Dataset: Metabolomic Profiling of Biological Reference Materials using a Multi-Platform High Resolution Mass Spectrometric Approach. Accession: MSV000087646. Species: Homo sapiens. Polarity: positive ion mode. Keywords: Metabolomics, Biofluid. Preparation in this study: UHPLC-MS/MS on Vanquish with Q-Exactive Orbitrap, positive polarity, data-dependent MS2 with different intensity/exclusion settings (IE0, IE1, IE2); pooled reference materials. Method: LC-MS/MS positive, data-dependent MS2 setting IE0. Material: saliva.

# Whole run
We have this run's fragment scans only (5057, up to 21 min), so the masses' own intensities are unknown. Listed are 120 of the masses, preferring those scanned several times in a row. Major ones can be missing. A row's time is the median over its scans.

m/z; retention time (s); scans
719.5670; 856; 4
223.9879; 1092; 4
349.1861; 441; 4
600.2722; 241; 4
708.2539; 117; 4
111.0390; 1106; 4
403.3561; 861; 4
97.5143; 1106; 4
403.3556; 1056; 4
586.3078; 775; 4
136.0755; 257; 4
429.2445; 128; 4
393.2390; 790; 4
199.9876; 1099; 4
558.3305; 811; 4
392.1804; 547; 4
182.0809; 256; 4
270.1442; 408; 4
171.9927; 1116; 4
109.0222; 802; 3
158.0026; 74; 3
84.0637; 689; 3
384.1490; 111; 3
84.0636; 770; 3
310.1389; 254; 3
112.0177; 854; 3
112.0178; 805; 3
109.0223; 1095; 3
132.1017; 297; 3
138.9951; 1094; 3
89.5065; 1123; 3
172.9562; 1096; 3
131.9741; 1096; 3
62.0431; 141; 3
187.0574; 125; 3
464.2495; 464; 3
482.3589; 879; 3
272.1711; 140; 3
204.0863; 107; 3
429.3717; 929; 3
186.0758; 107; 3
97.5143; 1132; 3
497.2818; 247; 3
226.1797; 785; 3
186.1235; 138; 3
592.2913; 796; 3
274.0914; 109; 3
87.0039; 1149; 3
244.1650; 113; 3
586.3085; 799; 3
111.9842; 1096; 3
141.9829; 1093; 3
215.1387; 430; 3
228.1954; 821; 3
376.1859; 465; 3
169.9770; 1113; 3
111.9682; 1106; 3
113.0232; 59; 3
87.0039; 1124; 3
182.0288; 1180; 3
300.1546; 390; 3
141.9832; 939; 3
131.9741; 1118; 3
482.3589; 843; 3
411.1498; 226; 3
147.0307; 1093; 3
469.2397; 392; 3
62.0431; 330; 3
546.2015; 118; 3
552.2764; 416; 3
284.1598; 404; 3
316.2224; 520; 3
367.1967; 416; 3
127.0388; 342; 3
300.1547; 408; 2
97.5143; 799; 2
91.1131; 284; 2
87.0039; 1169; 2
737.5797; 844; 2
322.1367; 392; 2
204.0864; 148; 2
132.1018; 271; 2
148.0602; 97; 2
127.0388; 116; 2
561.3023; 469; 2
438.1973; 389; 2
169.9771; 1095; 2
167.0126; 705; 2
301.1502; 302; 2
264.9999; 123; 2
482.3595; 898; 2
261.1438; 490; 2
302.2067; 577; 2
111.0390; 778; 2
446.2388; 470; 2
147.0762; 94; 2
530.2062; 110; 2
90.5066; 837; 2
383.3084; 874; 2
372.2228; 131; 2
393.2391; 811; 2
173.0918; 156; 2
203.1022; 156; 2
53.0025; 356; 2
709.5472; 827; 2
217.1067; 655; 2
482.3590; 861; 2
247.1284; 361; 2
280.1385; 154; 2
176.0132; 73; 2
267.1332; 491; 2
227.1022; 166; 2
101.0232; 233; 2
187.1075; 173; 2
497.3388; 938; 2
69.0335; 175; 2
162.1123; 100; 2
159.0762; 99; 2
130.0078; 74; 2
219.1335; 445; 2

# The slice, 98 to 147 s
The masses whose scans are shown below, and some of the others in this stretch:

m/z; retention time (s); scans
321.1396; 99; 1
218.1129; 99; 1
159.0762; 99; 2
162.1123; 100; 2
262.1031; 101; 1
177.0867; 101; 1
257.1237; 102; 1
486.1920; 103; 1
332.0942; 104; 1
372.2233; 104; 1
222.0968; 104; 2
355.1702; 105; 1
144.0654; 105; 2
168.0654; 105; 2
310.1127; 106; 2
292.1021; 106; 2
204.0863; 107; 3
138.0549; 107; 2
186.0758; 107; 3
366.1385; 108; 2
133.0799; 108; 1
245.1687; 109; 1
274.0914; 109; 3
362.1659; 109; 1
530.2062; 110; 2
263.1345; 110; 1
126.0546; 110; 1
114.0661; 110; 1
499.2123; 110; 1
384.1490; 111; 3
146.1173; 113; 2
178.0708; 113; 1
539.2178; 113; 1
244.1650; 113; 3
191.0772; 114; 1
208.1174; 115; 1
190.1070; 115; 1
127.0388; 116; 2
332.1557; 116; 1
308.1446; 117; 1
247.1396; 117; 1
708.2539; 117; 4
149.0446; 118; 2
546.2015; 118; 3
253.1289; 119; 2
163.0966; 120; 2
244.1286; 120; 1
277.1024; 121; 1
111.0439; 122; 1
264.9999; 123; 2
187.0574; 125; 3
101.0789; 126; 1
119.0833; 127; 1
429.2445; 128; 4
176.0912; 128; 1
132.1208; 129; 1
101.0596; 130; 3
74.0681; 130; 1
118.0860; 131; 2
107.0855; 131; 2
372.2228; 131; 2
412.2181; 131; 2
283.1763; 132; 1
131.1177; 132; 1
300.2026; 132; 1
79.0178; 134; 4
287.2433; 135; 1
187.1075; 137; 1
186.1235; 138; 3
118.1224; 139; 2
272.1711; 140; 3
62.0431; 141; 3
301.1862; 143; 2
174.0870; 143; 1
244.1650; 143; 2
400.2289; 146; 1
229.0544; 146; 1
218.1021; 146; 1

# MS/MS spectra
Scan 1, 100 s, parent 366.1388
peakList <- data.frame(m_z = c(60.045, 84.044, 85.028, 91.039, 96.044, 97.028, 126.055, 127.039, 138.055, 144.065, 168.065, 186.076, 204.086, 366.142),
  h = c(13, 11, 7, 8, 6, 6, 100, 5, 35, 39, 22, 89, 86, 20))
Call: Ion formula C14H24NO10+; adduct and structure open.
Peak formulas, by exact mass:
366.142 = C14H24NO10+ precursor
204.086 = C8H14NO5+
186.076 = C8H12NO4+
168.065 = C8H10NO3+
144.065 = C6H10NO3+
138.055 = C7H8NO2+
127.039 = C6H7O3+
126.055 = C6H8NO2+
97.028 = C5H5O2+
96.044 = C5H6NO+
91.039 = C3H7O3+
85.028 = C4H5O2+
84.044 = C4H6NO+
60.045 = C2H6NO+

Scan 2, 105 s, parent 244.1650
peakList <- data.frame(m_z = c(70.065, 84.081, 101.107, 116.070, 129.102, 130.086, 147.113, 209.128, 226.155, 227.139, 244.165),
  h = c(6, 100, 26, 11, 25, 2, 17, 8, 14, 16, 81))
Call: C11H21N3O3, [M+H]+: Lysylproline or an isomer (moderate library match). NCCCCC(N)C(=O)N1CCCC1C(=O)O.
Peak formulas, by exact mass:
244.165 = C11H22N3O3+ precursor
227.139 = C11H19N2O3+
226.155 = C11H20N3O2+
209.128 = C11H17N2O2+
147.113 = C6H15N2O2+
130.086 = C6H12NO2+
129.102 = C6H13N2O+
116.070 = C5H10NO2+
101.107 = C5H13N2+
84.081 = C5H10N+
70.065 = C4H8N+

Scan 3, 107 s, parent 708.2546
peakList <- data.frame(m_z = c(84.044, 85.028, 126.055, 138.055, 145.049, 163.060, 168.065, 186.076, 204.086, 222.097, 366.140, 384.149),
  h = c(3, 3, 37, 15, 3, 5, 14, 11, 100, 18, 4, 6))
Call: [M+H]+ of C26H45NO21; a weak lead is (a-mannosyl)2-b-mannosyl-N-acetylglucosamine, CC(=O)NC1C(O)OC(CO)C(OC2OC(CO)C(O)C(OC3OC(CO)C(O)C(OC4OC(CO)C(O)C(O)C4O)C3O)C2O)C1O or something close to it. Class: Organooxygen compounds.
Peak formulas, by exact mass:
384.149 = C14H26NO11+
366.140 = C14H24NO10+
222.097 = C8H16NO6+
204.086 = C8H14NO5+
186.076 = C8H12NO4+
168.065 = C8H10NO3+
163.060 = C6H11O5+
138.055 = C7H8NO2+
126.055 = C6H8NO2+

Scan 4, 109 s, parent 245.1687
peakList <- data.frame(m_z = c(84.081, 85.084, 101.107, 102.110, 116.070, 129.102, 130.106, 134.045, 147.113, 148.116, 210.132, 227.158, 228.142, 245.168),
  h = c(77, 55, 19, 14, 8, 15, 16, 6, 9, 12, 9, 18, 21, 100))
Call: Ion formula C11H22N3O3+; adduct and structure open. The selected precursor is its M+1 isotope peak.

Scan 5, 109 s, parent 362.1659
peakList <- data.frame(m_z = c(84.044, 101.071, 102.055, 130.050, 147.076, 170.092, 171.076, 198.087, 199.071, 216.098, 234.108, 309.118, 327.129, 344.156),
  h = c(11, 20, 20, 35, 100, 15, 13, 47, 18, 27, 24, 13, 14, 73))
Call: [M+H]+ of C13H23N5O7; a weak lead is Gln-Ser-Gln, NC(=O)CCC(N)C(=O)NC(CO)C(=O)NC(CCC(N)=O)C(=O)O or something close to it.
Peak formulas, by exact mass:
344.156 = C13H22N5O6+
327.129 = C13H19N4O6+
309.118 = C13H17N4O5+
234.108 = C8H16N3O5+
216.098 = C8H14N3O4+
199.071 = C8H11N2O4+
198.087 = C8H12N3O3+
171.076 = C7H11N2O3+
170.092 = C7H12N3O2+
147.076 = C5H11N2O3+
130.050 = C5H8NO3+
102.055 = C4H8NO2+
101.071 = C4H9N2O+
84.044 = C4H6NO+

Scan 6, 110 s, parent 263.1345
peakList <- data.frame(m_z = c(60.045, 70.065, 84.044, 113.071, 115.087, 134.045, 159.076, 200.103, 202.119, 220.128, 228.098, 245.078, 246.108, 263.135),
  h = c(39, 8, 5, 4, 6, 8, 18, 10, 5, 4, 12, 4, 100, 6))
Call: C9H19N4O5+; most likely C9H18N4O5 as [M+H]+. No structure assigned.
Peak formulas, by exact mass:
263.135 = C9H19N4O5+ precursor
246.108 = C9H16N3O5+
228.098 = C9H14N3O4+
220.128 = C8H18N3O4+
202.119 = C8H16N3O3+
200.103 = C8H14N3O3+
159.076 = C6H11N2O3+
134.045 = C4H8NO4+
115.087 = C5H11N2O+
113.071 = C5H9N2O+
84.044 = C4H6NO+
70.065 = C4H8N+
60.045 = C2H6NO+
Chance of each structure for C9H18N4O5 [M+H]+:
NC(=O)NCCCC(NC(=O)C(N)CO)C(=O)O (in silico), p=23%
something else, p=77%

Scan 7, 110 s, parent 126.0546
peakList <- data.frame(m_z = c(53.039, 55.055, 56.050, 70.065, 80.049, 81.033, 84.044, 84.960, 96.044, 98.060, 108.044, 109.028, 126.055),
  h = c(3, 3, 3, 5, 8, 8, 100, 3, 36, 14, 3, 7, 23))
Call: Ion formula C6H8NO2+; adduct and structure open. May be an in-source fragment.
Peak formulas, by exact mass:
126.055 = C6H8NO2+ precursor
109.028 = C6H5O2+
98.060 = C5H8NO+
96.044 = C5H6NO+
84.044 = C4H6NO+
81.033 = C5H5O+
80.049 = C5H6N+
70.065 = C4H8N+

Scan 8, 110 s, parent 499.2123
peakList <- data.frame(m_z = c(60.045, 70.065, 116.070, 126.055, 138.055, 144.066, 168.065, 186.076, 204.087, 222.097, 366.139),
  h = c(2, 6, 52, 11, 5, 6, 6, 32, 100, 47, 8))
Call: Formula candidates: C19H35N2O13+, score 0.69. Top candidate: [M+H]+ of C19H34N2O13. If C19H35N2O13+: assigned product ions: 366.139 C14H24NO10+, 222.097 C8H16NO6+, 204.087 C8H14NO5+, 186.076 C8H12NO4+, 168.065 C8H10NO3+, 144.066 C6H10NO3+, 138.055 C7H8NO2+, 126.055 C6H8NO2+, 116.070 C5H10NO2+, 70.065 C4H8N+.

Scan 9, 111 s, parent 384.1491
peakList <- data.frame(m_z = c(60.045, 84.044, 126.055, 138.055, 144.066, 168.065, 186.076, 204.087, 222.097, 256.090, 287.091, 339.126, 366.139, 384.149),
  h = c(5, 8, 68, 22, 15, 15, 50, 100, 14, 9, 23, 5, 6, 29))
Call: Appears at about the same time as scan 5, and together they fit one molecule, C13H23N5O7, as [M+H]+ there and [M+Na]+ here. Without that clue: [M+H]+ of C14H25NO11: Gal.beta.1-4GlcNAc, CC(=O)NC1C(O)OC(CO)C(OC2OC(CO)C(O)C(O)C2O)C1O, or an isomer much like it.
Peak formulas, by exact mass:
384.149 = C14H26NO11+ precursor
366.139 = C14H24NO10+
222.097 = C8H16NO6+
204.087 = C8H14NO5+
186.076 = C8H12NO4+
168.065 = C8H10NO3+
144.066 = C6H10NO3+
138.055 = C7H8NO2+
126.055 = C6H8NO2+
84.044 = C4H6NO+
60.045 = C2H6NO+
Chance of each structure for C14H25NO11 [M+H]+:
Gal.beta.1-4GlcNAc, CC(=O)NC1C(O)OC(CO)C(OC2OC(CO)C(O)C(O)C2O)C1O, p=27%
Glycan Lacto-N-biose, CC(=O)NC1C(O)OC(CO)C(O)C1OC1OC(CO)C(O)C(O)C1O, p=14%
beta-Galp-(1->6)-GlcNAcp, CC(=O)NC1C(O)OC(COC2OC(CO)C(O)C(O)C2O)C(O)C1O, p=7%
beta-GalpNAc-(1->2)-Galp, CC(=O)NC1C(OC2C(O)OC(CO)C(O)C2O)OC(CO)C(O)C1O, p=3%
something else, p=49%

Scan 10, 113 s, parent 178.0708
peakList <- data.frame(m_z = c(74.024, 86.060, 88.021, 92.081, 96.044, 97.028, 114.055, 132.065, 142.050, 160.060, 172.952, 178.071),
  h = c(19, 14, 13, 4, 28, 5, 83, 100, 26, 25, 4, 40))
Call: Ion formula C6H12NO5+; adduct and structure open. Class: Carboxylic acids and derivatives.
Peak formulas, by exact mass:
178.071 = C6H12NO5+ precursor
160.060 = C6H10NO4+
142.050 = C6H8NO3+
132.065 = C5H10NO3+
114.055 = C5H8NO2+
97.028 = C5H5O2+
96.044 = C5H6NO+
86.060 = C4H8NO+
74.024 = C2H4NO2+

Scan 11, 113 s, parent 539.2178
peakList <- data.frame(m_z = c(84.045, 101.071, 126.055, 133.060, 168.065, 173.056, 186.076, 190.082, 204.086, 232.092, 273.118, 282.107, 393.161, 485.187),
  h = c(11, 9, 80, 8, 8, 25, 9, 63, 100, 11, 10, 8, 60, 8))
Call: C20H35N4O13+; most likely C20H34N4O13 as [M+H]+. No structure assigned.
Peak formulas, by exact mass:
485.187 = C20H29N4O10+
393.161 = C14H25N4O9+
232.092 = C8H14N3O5+
204.086 = C8H14NO5+
190.082 = C6H12N3O4+
186.076 = C8H12NO4+
173.056 = C6H9N2O4+
168.065 = C8H10NO3+
133.060 = C4H9N2O3+
126.055 = C6H8NO2+
101.071 = C4H9N2O+
84.045 = C4H6NO+
Chance of each structure for C20H34N4O13 [M+H]+:
CC(=O)NC1C(NC(=O)CC(N)C(=O)O)OC(CO)C(OC2OC(CO)C(O)C(O)C2NC(C)=O)C1O, p=39%
something else, p=61%

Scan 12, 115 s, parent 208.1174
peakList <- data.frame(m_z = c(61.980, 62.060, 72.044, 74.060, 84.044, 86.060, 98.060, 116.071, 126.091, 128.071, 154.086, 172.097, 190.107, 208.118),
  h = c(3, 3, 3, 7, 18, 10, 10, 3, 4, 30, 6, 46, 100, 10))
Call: C8H18NO5+; most likely C8H17NO5 as [M+H]+. No structure assigned.
Peak formulas, by exact mass:
208.118 = C8H18NO5+ precursor
190.107 = C8H16NO4+
172.097 = C8H14NO3+
154.086 = C8H12NO2+
128.071 = C6H10NO2+
126.091 = C7H12NO+
98.060 = C5H8NO+
86.060 = C4H8NO+
84.044 = C4H6NO+
74.060 = C3H8NO+

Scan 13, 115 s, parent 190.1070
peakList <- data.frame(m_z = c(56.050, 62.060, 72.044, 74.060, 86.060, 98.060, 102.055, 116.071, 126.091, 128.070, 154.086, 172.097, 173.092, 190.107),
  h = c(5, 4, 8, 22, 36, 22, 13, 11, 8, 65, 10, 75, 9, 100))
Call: Elutes with scan 12, and the two masses fit one molecule, C8H17NO5, as [M+H]+ there and [M+H-H2O]+ here. The ion is then C8H16NO4+.
Peak formulas, by exact mass:
190.107 = C8H16NO4+ precursor
172.097 = C8H14NO3+
154.086 = C8H12NO2+
128.070 = C6H10NO2+
126.091 = C7H12NO+
116.071 = C5H10NO2+
102.055 = C4H8NO2+
98.060 = C5H8NO+
86.060 = C4H8NO+
74.060 = C3H8NO+
72.044 = C3H6NO+
62.060 = C2H8NO+
56.050 = C3H6N+

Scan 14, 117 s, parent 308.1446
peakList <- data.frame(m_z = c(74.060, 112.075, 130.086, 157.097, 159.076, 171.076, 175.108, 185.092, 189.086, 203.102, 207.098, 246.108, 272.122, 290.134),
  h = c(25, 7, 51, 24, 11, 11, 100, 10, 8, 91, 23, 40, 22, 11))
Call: C11H22N3O7+; most likely C11H21N3O7 as [M+H]+. No structure assigned.
Peak formulas, by exact mass:
290.134 = C11H20N3O6+
246.108 = C9H16N3O5+
207.098 = C7H15N2O5+
203.102 = C8H15N2O4+
189.086 = C7H13N2O4+
185.092 = C8H13N2O3+
175.108 = C7H15N2O3+
171.076 = C7H11N2O3+
159.076 = C6H11N2O3+
157.097 = C7H13N2O2+
130.086 = C6H12NO2+
112.075 = C6H10NO+
74.060 = C3H8NO+
Chance of each structure for C11H21N3O7 [M+H]+:
Thr-Thr-Ser, CC(O)C(N)C(=O)NC(C(=O)NC(CO)C(=O)O)C(C)O, p=45%
something else, p=55%

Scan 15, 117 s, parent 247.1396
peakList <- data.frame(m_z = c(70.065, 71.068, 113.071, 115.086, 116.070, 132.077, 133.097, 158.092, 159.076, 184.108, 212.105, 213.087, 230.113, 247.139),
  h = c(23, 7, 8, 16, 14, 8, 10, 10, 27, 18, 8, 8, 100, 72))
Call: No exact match. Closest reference: Citrulline, NC(=O)NCCCC(N)C(=O)O ([M+H]+ 176.1030), shifted by +71.0371 (+C3H5NO). So [M+H]+ of C9H18N4O4. Treat the relationship as a lead only.
Peak formulas, by exact mass:
247.139 = C9H19N4O4+ precursor
230.113 = C9H16N3O4+
184.108 = C8H14N3O2+
159.076 = C6H11N2O3+
133.097 = C5H13N2O2+
116.070 = C5H10NO2+
115.086 = C5H11N2O+
113.071 = C5H9N2O+
70.065 = C4H8N+

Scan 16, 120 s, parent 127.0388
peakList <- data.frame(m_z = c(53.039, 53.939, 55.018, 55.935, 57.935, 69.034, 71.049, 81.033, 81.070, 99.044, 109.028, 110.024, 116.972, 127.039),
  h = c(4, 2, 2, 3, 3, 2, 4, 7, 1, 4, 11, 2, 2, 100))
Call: Ion formula C6H7O3+; adduct and structure open.
Peak formulas, by exact mass:
127.039 = C6H7O3+ precursor
109.028 = C6H5O2+
99.044 = C5H7O2+
81.033 = C5H5O+
71.049 = C4H7O+
69.034 = C4H5O+
55.018 = C3H3O+
53.039 = C4H5+

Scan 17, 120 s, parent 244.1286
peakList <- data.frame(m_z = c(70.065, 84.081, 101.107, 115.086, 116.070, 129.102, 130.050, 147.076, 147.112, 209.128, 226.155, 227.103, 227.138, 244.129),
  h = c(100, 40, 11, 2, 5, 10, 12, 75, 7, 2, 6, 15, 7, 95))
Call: Ion formula C10H18N3O4+; adduct and structure open.
Peak formulas, by exact mass:
244.129 = C10H18N3O4+ precursor
227.103 = C10H15N2O4+
147.112 = C6H15N2O2+
147.076 = C5H11N2O3+
130.050 = C5H8NO3+
129.102 = C6H13N2O+
116.070 = C5H10NO2+
101.107 = C5H13N2+
84.081 = C5H10N+
70.065 = C4H8N+

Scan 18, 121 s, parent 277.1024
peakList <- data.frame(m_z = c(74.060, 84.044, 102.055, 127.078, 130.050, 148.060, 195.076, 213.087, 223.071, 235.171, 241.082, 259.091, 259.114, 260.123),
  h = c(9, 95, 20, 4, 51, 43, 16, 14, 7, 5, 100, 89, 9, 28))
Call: C10H17N2O7+; most likely C10H16N2O7 as [M+H]+. No structure assigned.
Peak formulas, by exact mass:
259.091 = C10H15N2O6+
241.082 = C10H13N2O5+
223.071 = C10H11N2O4+
213.087 = C9H13N2O4+
195.076 = C9H11N2O3+
148.060 = C5H10NO4+
130.050 = C5H8NO3+
102.055 = C4H8NO2+
84.044 = C4H6NO+
74.060 = C3H8NO+
Chance of each structure for C10H16N2O7 [M+H]+:
Glu-glu, NC(CCC(=O)O)C(=O)NC(CCC(=O)O)C(=O)O, p=19%
.gamma.-Glutamyl-L-glutamic Acid, NC(CCC(=O)NC(CCC(=O)O)C(=O)O)C(=O)O, p=4%
something else, p=77%

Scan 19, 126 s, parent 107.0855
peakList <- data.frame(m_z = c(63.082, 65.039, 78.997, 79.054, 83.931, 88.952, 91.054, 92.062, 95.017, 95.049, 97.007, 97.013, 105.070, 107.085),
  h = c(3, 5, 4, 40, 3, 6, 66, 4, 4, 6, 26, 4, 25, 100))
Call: Ion formula C8H11+; adduct and structure open.
Peak formulas, by exact mass:
107.085 = C8H11+ precursor
91.054 = C7H7+
79.054 = C6H7+
65.039 = C5H5+
Chance of each structure for C8H12O [M+H-H2O]+:
2,5-dimethylcyclohexa-2,4-dien-1-ol, CC1=CC=C(C)C(O)C1, p=7%
1,5-dimethylcyclohexa-2,4-dien-1-ol, CC1=CC=CC(C)(O)C1, p=6%
1,4-dimethylcyclohexa-2,4-dien-1-ol, CC1=CCC(C)(O)C=C1, p=5%
something else, p=82%

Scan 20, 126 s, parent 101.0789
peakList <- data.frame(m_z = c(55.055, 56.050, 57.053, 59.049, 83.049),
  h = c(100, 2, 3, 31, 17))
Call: Best ion formula, uncertain: C5H10NO+. The selected precursor is its M+1 isotope peak.

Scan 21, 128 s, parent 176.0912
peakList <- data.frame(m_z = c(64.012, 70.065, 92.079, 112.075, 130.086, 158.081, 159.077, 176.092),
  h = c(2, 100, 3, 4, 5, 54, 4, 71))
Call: C7H14NO4+; most likely C7H13NO4 as [M+H]+. No structure assigned.
Peak formulas, by exact mass:
176.092 = C7H14NO4+ precursor
158.081 = C7H12NO3+
130.086 = C6H12NO2+
70.065 = C4H8N+

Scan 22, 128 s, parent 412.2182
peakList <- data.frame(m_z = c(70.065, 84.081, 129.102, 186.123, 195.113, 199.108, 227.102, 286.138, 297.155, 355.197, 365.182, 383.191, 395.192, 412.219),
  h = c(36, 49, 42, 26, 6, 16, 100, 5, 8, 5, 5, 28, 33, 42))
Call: C18H30N5O6+; most likely C18H29N5O6 as [M+H]+. No structure assigned.
Peak formulas, by exact mass:
412.219 = C18H30N5O6+ precursor
395.192 = C18H27N4O6+
383.191 = C17H27N4O6+
365.182 = C17H25N4O5+
355.197 = C16H27N4O5+
297.155 = C13H21N4O4+
227.102 = C10H15N2O4+
199.108 = C9H15N2O3+
195.113 = C10H15N2O2+
186.123 = C8H16N3O2+
129.102 = C6H13N2O+
84.081 = C5H10N+
70.065 = C4H8N+
Chance of each structure for C18H29N5O6 [M+H]+:
NCCCCC1NC(=O)CNC(=O)C(CCC(=O)O)NC(=O)C2CCCN2C1=O (in silico), p=17%
something else, p=83%

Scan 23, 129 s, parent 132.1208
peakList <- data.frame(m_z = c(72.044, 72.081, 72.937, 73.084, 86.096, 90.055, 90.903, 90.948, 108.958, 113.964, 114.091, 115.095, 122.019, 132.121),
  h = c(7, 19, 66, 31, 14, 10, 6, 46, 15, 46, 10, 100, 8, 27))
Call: Best ion formula, uncertain: C6H15N2O+. The selected precursor is its M+1 isotope peak.

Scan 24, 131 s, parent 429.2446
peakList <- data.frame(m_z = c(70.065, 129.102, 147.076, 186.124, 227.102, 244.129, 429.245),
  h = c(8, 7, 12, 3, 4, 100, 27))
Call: Appears at about the same time as scan 22, and together they fit one molecule, C18H29N5O6, as [M+H]+ there and [M+NH4]+ here. So this ion is probably C18H33N6O6+.
Peak formulas, by exact mass:
429.245 = C18H33N6O6+ precursor
244.129 = C10H18N3O4+
147.076 = C5H11N2O3+
129.102 = C6H13N2O+
70.065 = C4H8N+
Chance of each structure for C18H32N6O6 [M+H]+:
NCCCCC(NC(=O)CN)C(=O)N1CCCC1C(=O)NC(CCC(N)=O)C(=O)O (in silico), p=20%
something else, p=80%

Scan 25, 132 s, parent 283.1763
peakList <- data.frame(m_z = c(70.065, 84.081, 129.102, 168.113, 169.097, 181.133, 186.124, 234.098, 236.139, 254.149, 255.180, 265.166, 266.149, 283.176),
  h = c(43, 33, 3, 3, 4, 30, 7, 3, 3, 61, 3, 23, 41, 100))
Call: Ion formula C13H23N4O3+; adduct and structure open.
Peak formulas, by exact mass:
283.176 = C13H23N4O3+ precursor
266.149 = C13H20N3O3+
265.166 = C13H21N4O2+
254.149 = C12H20N3O3+
236.139 = C12H18N3O2+
186.124 = C8H16N3O2+
181.133 = C10H17N2O+
169.097 = C8H13N2O2+
168.113 = C8H14N3O+
129.102 = C6H13N2O+
84.081 = C5H10N+
70.065 = C4H8N+
Chance of each structure for C13H22N4O3 [M+H]+:
NCCCCC1NC(=O)C2CCCN2C(=O)CNC1=O (in silico), p=8%
NCCCCC1NC(=O)CNC(=O)C2CCCN2C1=O (in silico), p=3%
something else, p=89%

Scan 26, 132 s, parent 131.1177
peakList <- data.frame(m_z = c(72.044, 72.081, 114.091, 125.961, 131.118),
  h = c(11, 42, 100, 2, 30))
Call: C6H14N2O, seen as [M+H]+; assigned to N-acetylputrescine, CC(=O)NCCCCN. Class: Carboximidic acids and derivatives.
Peak formulas, by exact mass:
131.118 = C6H15N2O+ precursor
114.091 = C6H12NO+
72.081 = C4H10N+ (*CCCCN)
72.044 = C3H6NO+
Chance of each structure for C6H14N2O [M+H]+:
N-acetylputrescine, CC(=O)NCCCCN, p=100%
something else, p=0%

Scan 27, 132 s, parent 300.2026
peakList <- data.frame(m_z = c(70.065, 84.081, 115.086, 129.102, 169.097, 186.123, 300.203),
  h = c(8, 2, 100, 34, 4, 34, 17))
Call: C13H26N5O3+; most likely C13H25N5O3 as [M+H]+. No structure assigned.
Peak formulas, by exact mass:
300.203 = C13H26N5O3+ precursor
186.123 = C8H16N3O2+
129.102 = C6H13N2O+
115.086 = C5H11N2O+
70.065 = C4H8N+
Chance of each structure for C13H25N5O3 [M+H]+:
NCCCCC(NC(=O)CN)C(=O)N1CCCC1C(N)=O (in silico), p=20%
something else, p=80%

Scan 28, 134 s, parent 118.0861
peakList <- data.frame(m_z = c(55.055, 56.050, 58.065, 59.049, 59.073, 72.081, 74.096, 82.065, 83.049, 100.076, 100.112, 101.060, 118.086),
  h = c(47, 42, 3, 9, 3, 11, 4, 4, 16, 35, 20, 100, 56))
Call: Tentative: 5-aminopentanoate (C5H11NO2, [M+H]+), C(CN)CCC(=O)O, or a close isomer. The isomer 3-Amino-2,2-dimethylpropanoic acid (CC(C)(CN)C(=O)O) fits about as well.
Peak formulas, by exact mass:
118.086 = C5H12NO2+ precursor
101.060 = C5H9O2+
100.076 = C5H10NO+
83.049 = C5H7O+
82.065 = C5H8N+
72.081 = C4H10N+
59.049 = C3H7O+
58.065 = C3H8N+
56.050 = C3H6N+
55.055 = C4H7+

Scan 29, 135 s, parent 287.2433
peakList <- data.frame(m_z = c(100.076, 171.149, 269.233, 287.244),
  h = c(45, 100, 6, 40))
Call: [M+H]+ of C14H30N4O2, probably N1,N12-Diacetylspermine, CC(=O)NCCCNCCCCNCCCNC(C)=O. Class: Carboximidic acids and derivatives.
Peak formulas, by exact mass:
287.244 = C14H31N4O2+ precursor
269.233 = C14H29N4O+
171.149 = C9H19N2O+ (*CCCCNCCCNC(C)=O)
100.076 = C5H10NO+ (*CCCNC(C)=O)
Chance of each structure for C14H30N4O2 [M+H]+:
N1,N12-Diacetylspermine, CC(=O)NCCCNCCCCNCCCNC(C)=O, p=72%
something else, p=28%

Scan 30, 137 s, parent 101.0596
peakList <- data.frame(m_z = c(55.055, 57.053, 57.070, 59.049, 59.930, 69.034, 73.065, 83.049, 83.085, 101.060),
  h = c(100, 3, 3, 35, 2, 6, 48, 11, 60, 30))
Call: Ion formula C5H9O2+; adduct and structure open.
Peak formulas, by exact mass:
101.060 = C5H9O2+ precursor
83.049 = C5H7O+
73.065 = C4H9O+
69.034 = C4H5O+
59.049 = C3H7O+
55.055 = C4H7+

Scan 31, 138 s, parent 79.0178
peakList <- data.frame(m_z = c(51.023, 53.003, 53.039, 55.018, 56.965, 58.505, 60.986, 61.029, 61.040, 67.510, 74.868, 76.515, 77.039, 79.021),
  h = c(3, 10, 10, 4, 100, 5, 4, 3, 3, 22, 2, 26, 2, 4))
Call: Ion formula C5H3O+; adduct and structure open. Another ion of the same compound would help confirm this. Some main peaks are unassigned, so the spectrum may be mixed.

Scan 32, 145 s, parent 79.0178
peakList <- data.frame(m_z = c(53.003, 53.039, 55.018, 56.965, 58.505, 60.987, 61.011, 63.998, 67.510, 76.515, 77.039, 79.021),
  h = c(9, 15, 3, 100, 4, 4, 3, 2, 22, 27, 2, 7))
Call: Ion formula C5H3O+; adduct and structure open. May be an in-source fragment. Some main peaks are unassigned, so the spectrum may be mixed.

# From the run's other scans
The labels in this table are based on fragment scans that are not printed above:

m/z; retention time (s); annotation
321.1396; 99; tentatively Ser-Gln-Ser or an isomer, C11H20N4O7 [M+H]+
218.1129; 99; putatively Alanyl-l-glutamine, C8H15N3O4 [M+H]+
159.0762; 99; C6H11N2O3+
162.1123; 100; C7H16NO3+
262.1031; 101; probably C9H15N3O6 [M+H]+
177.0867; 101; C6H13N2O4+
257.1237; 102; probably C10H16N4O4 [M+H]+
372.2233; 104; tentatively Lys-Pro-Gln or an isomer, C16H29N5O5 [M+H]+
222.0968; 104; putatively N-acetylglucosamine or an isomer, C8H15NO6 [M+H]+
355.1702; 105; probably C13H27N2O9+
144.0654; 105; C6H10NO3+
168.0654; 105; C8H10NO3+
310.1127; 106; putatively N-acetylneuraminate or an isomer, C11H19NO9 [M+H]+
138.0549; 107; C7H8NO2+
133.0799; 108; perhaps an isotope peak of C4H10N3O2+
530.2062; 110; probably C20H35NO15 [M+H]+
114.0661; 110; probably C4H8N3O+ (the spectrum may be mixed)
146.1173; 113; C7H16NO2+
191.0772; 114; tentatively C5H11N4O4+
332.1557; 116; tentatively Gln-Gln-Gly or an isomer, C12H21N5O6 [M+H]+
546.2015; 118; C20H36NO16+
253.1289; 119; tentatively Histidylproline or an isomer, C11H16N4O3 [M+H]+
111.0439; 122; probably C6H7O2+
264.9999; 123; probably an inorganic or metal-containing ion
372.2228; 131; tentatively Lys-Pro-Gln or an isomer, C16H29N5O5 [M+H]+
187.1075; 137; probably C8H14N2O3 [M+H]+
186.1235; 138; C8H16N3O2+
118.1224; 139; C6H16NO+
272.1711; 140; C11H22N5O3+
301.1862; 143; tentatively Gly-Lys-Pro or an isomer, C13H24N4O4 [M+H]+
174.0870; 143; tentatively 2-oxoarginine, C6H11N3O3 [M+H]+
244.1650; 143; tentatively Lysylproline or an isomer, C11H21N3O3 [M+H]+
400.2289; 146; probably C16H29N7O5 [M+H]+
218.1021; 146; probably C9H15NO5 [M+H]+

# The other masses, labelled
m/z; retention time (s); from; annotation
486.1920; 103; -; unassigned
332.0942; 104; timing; probably [M+Na]+ of the molecule that gives 310.1127 (putatively N-acetylneuraminate or an isomer)
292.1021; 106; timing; probably [M+H-H2O]+ of the molecule that gives 310.1127 (putatively N-acetylneuraminate or an isomer)
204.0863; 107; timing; probably [M+H-H2O]+ of the molecule that gives 222.0968 (putatively N-acetylglucosamine or an isomer)
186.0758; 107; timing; probably [M+H-2H2O]+ of the molecule that gives 222.0968 (putatively N-acetylglucosamine or an isomer)
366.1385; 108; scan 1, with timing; probably [M+H-H2O]+ of the molecule that gives 384.1490 (Gal.beta.1-4GlcNAc or an isomer)
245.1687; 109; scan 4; perhaps an isotope peak of C11H22N3O3+
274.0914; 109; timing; probably [M+H-2H2O]+ of the molecule that gives 310.1127 (putatively N-acetylneuraminate or an isomer)
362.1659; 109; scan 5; tentatively Gln-Ser-Gln or an isomer, C13H23N5O7 [M+H]+
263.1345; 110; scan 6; probably C9H18N4O5 [M+H]+
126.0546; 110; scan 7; C6H8NO2+
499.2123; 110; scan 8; unassigned
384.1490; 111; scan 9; Gal.beta.1-4GlcNAc or an isomer, C14H25NO11 [M+H]+
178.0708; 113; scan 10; C6H12NO5+
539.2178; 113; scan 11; probably C20H34N4O13 [M+H]+
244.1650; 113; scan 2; tentatively Lysylproline or an isomer, C11H21N3O3 [M+H]+
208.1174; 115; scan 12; probably C8H17NO5 [M+H]+
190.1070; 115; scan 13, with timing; probably [M+H-H2O]+ of the molecule that gives 208.1174 (C8H17NO5)
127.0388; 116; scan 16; C6H7O3+
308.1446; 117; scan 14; probably C11H21N3O7 [M+H]+
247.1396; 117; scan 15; probably C9H18N4O4 [M+H]+
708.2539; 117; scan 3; tentatively (a-mannosyl)2-b-mannosyl-N-acetylglucosamine or an isomer, C26H45NO21 [M+H]+
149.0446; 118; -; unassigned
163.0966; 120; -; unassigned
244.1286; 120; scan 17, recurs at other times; C10H18N3O4+ (perhaps background, or a peak's tail)
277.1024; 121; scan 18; probably C10H16N2O7 [M+H]+
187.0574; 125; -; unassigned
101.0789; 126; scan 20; perhaps an isotope peak of C5H10NO+
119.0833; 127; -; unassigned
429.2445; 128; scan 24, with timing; probably [M+NH4]+ of the molecule that gives 412.2181 (C18H29N5O6)
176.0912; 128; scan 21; probably C7H13NO4 [M+H]+
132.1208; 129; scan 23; perhaps an isotope peak of C6H15N2O+
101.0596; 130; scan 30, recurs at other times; C5H9O2+ (perhaps background, or a peak's tail)
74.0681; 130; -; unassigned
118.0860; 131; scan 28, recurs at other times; tentatively 5-aminopentanoate or an isomer, C5H11NO2 [M+H]+ (perhaps background, or a peak's tail)
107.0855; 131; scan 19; C8H11+
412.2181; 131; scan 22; probably C18H29N5O6 [M+H]+
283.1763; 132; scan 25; C13H23N4O3+
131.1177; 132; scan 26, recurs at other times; N-acetylputrescine, C6H14N2O [M+H]+ (perhaps background, or a peak's tail)
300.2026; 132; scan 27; probably C13H25N5O3 [M+H]+
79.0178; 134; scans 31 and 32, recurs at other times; probably C5H3O+ (the spectrum may be mixed) (perhaps background, or a peak's tail)
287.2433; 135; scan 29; likely N1,N12-Diacetylspermine, C14H30N4O2 [M+H]+
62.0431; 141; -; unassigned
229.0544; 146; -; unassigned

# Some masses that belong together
- At 104 s, 3 masses probably come from one molecule, putatively N-acetylglucosamine or an isomer (C8H15NO6): 222.0968 [M+H]+, 204.0863 [M+H-H2O]+ and 186.0758 [M+H-2H2O]+.
- At 106 s, 4 masses probably come from one molecule, putatively N-acetylneuraminate or an isomer (C11H19NO9): 310.1127 [M+H]+, 332.0942 [M+Na]+, 292.1021 [M+H-H2O]+ and 274.0914 [M+H-2H2O]+.
- At 111 s, 2 masses probably come from one molecule, Gal.beta.1-4GlcNAc or an isomer (C14H25NO11): 384.1490 [M+H]+ and 366.1385 [M+H-H2O]+.
- At 115 s, 2 masses probably come from one molecule, C8H17NO5: 208.1174 [M+H]+ and 190.1070 [M+H-H2O]+.
- At 131 s, 2 masses probably come from one molecule, C18H29N5O6: 412.2181 [M+H]+ and 429.2445 [M+NH4]+.